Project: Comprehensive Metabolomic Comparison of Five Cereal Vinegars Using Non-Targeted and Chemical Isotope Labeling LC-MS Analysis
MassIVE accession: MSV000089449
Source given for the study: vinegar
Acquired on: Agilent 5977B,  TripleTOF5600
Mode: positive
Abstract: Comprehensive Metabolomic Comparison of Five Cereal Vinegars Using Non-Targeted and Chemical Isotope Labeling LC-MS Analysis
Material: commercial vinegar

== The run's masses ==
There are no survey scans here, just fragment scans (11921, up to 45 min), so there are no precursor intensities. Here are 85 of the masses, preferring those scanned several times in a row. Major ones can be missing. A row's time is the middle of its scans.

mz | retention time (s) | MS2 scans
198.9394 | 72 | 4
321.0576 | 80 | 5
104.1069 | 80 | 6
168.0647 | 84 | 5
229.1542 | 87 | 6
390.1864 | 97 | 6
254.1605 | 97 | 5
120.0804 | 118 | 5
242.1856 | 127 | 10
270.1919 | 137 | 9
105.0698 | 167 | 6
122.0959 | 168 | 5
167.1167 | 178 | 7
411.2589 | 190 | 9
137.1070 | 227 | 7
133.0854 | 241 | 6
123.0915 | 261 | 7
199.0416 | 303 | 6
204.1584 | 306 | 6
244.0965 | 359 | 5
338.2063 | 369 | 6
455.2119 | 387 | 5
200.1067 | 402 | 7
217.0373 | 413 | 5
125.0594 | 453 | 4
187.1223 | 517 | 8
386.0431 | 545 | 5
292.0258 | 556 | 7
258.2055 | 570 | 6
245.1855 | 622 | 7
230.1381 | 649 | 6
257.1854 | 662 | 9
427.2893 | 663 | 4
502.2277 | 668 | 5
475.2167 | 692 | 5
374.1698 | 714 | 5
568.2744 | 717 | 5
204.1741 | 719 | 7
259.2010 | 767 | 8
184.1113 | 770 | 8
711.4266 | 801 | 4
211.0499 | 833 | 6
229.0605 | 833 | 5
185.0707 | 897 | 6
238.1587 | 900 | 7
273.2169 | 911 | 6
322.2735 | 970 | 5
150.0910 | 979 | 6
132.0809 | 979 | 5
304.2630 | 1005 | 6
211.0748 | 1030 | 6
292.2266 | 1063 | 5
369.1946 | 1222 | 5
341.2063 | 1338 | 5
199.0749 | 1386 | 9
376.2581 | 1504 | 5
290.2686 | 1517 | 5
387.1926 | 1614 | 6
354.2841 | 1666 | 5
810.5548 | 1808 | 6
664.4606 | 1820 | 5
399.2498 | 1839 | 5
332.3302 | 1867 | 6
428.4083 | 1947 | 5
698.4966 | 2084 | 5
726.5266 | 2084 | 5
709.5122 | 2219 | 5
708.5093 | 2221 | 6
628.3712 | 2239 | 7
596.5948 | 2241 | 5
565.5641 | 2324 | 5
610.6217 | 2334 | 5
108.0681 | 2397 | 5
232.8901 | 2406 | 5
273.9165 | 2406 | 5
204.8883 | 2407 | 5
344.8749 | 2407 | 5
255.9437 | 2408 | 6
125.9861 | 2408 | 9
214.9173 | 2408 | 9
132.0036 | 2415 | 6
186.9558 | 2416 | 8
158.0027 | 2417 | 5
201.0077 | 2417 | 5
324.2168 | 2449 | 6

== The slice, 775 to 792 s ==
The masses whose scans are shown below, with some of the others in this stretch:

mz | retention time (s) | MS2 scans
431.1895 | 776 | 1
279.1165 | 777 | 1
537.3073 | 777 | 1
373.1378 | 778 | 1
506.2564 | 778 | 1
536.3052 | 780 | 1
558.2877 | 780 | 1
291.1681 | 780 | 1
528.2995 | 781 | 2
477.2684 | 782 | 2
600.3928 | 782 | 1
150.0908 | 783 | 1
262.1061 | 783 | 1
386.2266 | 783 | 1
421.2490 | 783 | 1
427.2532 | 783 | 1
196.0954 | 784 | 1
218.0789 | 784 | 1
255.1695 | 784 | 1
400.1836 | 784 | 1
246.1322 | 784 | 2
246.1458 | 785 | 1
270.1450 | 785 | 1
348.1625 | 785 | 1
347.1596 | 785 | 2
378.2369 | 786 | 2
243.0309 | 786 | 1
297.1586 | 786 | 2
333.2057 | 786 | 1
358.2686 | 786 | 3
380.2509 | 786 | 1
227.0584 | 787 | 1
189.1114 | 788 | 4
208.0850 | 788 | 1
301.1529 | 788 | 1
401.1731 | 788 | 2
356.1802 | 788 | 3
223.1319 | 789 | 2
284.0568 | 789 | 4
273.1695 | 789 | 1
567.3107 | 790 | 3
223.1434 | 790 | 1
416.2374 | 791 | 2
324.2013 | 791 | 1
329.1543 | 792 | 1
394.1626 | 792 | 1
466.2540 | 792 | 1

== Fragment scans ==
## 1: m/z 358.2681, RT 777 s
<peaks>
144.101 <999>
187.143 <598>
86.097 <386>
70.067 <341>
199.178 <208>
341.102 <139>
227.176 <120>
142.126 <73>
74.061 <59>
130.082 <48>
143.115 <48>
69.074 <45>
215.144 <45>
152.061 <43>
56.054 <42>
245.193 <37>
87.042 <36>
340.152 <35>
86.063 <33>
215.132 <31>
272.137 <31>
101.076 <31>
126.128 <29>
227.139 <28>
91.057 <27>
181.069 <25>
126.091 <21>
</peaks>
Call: Ion formula probably C18H36N3O4+. A better scan would help confirm this. (p = 0.76).
Assigned peaks:
  74.061 C3H8NO+
  86.097 C5H12N+
  144.101 C7H14NO2+
  215.144 C15H19O+
  227.176 C12H23N2O2+
Chance of each structure for C18H35N3O4 [M+H]+:
  Ile-Ile-Ile, CCC(C)C(N)C(=O)NC(C(=O)NC(C(=O)O)C(C)CC)C(C)CC, p=0.09
  Leu-leu-leu, CC(C)CC(N)C(=O)NC(CC(C)C)C(=O)NC(CC(C)C)C(=O)O, p=0.08
  Ile-Leu-Leu, CCC(C)C(N)C(=O)NC(CC(C)C)C(=O)NC(CC(C)C)C(=O)O, p=0.06
  Ile-Ile-Leu, CCC(C)C(N)C(=O)NC(C(=O)NC(CC(C)C)C(=O)O)C(C)CC, p=0.03
  Leu-Ile-Ile, CCC(C)C(NC(=O)C(NC(=O)C(N)CC(C)C)C(C)CC)C(=O)O, p=0.03
  none of these, p=0.71

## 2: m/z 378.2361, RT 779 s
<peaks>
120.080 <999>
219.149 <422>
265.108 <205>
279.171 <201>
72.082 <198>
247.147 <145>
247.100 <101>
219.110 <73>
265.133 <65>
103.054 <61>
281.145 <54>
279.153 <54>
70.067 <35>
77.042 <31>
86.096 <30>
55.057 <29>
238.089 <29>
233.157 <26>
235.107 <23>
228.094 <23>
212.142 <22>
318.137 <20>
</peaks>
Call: Likely formula C20H31N3O4 ([M+H]+, ion C20H32N3O4+). (p = 0.95).
Assigned peaks:
  72.082 C4H10N+
  103.054 C8H7+
  120.080 C8H10N+
  219.149 C13H19N2O+
  247.147 C19H19+
  265.133 C17H17N2O+
  279.171 C15H23N2O3+ loss of C5H9NO

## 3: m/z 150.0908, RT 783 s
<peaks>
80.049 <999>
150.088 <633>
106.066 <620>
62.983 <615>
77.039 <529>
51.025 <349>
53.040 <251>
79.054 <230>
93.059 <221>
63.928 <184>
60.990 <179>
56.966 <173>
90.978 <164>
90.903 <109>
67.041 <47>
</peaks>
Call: Low-mass fragments fit 106.066 C7H8N+, 80.049 C5H6N+, 79.054 C6H7+, 77.039 C6H5+.

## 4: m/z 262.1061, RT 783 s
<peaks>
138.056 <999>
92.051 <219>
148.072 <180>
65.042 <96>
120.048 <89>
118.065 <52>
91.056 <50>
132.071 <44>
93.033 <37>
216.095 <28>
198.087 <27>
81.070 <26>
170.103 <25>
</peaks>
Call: Candidate ion formulas, none certain: C14H16NO4+ 0.84. If right, neutral C14H15NO4, [M+H]+. Assuming C14H16NO4+: fragments: 138.056 C7H8NO2+, 118.065 C8H8N+.

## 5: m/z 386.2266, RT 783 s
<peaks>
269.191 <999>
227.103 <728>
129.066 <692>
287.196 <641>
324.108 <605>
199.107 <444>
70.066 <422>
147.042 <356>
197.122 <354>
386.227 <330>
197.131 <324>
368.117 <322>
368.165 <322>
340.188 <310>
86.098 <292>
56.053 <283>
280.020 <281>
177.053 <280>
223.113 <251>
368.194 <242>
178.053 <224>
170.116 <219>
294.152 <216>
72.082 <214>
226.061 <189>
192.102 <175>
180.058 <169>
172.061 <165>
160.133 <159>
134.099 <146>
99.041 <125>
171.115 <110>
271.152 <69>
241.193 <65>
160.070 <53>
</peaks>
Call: Mass differences fit C2H6O to 340.188. Low-mass fragments fit 86.098 C5H12N+, 70.066 C4H8N+.

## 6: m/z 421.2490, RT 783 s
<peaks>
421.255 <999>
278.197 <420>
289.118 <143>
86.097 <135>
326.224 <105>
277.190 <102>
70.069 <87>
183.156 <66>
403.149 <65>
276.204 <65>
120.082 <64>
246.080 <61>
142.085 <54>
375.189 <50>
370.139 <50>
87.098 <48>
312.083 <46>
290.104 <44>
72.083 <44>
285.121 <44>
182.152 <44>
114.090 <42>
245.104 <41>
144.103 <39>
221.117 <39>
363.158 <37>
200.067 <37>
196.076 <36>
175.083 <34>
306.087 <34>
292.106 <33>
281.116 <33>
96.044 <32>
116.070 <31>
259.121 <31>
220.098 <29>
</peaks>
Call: Low-mass fragments fit 116.070 C5H10NO2+, 86.097 C5H12N+.

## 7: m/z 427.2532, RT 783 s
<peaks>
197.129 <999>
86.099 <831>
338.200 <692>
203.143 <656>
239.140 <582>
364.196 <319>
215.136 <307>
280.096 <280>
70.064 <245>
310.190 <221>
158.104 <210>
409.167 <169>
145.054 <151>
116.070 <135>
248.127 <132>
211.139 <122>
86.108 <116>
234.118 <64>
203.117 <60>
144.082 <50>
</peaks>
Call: Low-mass fragments fit 144.082 C10H10N+, 116.070 C5H10NO2+, 70.064 C4H8N+.

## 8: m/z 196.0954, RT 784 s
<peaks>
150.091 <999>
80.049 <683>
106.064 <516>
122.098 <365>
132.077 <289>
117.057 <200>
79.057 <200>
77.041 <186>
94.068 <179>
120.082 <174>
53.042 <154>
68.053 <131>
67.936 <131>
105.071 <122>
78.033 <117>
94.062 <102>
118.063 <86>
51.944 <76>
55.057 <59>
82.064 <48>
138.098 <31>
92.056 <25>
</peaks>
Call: Composition C10H14NO3+; not identified further. (p = 0.97).
Assigned peaks:
  80.049 C5H6N+
  105.071 C8H9+ loss of C2H5NO3
  106.064 C7H8N+ loss of C3H6O3
  117.057 C8H7N+•
  122.098 C8H12N+ loss of C2H2O3
  150.091 C9H12NO+ loss of CH2O2

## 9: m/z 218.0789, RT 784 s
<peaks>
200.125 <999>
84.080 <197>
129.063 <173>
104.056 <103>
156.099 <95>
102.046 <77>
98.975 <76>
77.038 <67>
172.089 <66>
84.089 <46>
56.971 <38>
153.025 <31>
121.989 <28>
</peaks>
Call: Composition C10H13NNaO3+; not identified further. This ion alone may not settle the call. Some main peaks are unassigned, so the spectrum may be mixed.

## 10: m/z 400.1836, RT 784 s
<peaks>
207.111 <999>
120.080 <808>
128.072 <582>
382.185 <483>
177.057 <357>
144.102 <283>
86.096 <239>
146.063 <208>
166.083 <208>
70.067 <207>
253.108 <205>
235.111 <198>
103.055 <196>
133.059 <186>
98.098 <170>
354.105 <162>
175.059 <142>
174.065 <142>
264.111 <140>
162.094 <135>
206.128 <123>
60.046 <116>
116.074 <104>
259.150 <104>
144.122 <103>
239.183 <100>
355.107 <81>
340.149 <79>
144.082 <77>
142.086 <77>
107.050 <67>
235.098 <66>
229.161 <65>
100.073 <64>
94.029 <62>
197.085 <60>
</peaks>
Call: Low-mass fragments fit 144.082 C10H10N+, 103.055 C8H7+, 86.096 C5H12N+.

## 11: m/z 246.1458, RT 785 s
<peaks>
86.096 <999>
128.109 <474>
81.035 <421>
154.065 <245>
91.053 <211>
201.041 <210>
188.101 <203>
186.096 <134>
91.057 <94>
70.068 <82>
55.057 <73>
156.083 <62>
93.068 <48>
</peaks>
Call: Ion formula probably C10H20N3O4+. Possibly formed in the source.

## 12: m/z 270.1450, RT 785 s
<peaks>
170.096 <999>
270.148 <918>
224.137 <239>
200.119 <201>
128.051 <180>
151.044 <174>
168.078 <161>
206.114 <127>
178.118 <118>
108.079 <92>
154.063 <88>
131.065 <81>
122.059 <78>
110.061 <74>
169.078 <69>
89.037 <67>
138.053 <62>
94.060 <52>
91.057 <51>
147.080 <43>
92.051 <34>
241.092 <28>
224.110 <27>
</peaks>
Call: Low-mass fragments fit 110.061 C6H8NO+.

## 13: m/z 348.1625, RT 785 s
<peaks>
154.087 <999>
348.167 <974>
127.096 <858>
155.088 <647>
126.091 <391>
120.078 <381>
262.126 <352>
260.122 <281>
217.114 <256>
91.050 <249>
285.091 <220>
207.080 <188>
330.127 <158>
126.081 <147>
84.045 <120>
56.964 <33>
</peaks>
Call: Low-mass fragments fit 154.087 C8H12NO2+, 84.045 C4H6NO+.

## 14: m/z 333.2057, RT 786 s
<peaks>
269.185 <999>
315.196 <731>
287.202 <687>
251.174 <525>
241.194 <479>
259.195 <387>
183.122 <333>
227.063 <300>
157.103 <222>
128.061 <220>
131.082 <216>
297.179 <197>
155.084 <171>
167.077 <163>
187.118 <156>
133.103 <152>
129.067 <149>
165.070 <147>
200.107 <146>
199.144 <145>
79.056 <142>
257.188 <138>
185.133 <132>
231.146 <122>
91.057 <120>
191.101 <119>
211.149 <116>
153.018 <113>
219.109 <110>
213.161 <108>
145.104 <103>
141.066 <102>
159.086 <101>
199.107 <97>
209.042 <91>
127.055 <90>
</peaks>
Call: Likely formula C20H28O4 ([M+H]+, ion C20H29O4+). Some main peaks are unassigned, so the spectrum may be mixed.

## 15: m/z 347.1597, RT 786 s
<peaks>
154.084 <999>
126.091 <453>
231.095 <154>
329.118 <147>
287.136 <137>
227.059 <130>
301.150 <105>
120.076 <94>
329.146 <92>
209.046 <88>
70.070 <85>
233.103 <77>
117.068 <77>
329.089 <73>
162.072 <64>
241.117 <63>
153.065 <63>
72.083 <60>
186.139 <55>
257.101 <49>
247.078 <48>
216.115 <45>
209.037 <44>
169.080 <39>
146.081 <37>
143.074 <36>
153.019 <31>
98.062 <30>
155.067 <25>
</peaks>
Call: Composition C18H23N2O5+; not identified further. A better scan would help confirm this.

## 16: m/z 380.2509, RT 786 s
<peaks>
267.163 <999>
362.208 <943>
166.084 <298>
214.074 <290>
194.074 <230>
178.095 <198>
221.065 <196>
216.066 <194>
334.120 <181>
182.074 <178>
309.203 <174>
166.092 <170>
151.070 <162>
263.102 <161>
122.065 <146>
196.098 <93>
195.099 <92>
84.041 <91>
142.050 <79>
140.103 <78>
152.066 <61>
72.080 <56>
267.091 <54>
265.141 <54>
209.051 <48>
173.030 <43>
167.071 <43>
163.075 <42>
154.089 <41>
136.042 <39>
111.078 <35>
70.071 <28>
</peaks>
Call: Composition C18H35N3NaO4+; not identified further. This ion alone may not settle the call.

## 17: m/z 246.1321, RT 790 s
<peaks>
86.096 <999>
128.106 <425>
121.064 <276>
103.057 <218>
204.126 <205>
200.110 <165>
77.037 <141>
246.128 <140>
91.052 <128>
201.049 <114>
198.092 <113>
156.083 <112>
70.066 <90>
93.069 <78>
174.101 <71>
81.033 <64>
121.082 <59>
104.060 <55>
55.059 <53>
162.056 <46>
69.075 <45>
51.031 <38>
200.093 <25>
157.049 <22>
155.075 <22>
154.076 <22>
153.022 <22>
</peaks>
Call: Candidate ion formulas, none certain: C11H20NO5+ 0.18. Low-mass fragments fit 86.096 C5H12N+, 70.066 C4H8N+.

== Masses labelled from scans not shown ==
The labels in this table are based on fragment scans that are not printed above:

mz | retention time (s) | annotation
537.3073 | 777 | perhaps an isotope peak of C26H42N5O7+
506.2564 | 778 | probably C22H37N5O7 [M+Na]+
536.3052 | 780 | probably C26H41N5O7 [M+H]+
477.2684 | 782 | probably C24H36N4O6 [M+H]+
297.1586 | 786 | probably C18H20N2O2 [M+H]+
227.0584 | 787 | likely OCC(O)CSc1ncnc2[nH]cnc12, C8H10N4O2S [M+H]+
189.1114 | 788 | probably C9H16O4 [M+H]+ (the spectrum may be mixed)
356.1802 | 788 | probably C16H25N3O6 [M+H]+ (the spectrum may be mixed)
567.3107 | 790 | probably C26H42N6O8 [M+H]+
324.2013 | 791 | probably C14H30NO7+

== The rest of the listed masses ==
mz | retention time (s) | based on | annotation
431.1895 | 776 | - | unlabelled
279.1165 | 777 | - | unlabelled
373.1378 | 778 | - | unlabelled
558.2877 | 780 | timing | probably [M+Na]+ of the molecule that gives 536.3052 (C26H41N5O7)
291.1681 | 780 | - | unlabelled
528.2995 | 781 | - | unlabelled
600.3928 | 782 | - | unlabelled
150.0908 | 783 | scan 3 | unlabelled
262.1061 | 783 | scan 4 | unlabelled
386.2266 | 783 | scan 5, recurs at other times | unlabelled (perhaps background, or a peak's tail)
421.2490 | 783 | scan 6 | unlabelled
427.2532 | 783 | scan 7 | unlabelled
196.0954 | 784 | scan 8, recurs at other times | C10H14NO3+ (perhaps background, or a peak's tail)
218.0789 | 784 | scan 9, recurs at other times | probably C10H13NNaO3+ (the spectrum may be mixed) (perhaps background, or a peak's tail)
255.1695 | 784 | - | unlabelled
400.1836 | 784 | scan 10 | unlabelled
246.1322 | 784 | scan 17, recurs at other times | unlabelled (perhaps background, or a peak's tail)
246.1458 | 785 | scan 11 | tentatively C10H20N3O4+
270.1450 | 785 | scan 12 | unlabelled
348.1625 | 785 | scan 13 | unlabelled
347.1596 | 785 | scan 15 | probably C18H23N2O5+
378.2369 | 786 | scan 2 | probably C20H31N3O4 [M+H]+
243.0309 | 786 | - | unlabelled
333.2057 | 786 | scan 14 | probably C20H28O4 [M+H]+ (the spectrum may be mixed)
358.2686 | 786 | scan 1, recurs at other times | tentatively C18H36N3O4+ (perhaps background, or a peak's tail)
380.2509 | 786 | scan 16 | probably C18H35N3NaO4+
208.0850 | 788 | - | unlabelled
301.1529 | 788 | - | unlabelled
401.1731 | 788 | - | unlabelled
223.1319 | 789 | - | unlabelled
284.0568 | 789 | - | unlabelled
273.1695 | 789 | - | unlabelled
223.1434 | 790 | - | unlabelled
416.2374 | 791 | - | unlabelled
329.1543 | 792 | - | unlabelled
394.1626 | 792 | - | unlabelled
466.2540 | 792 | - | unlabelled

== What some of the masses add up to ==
- At 780 s, 2 masses probably come from one molecule, C26H41N5O7: 536.3052 [M+H]+ and 558.2877 [M+Na]+.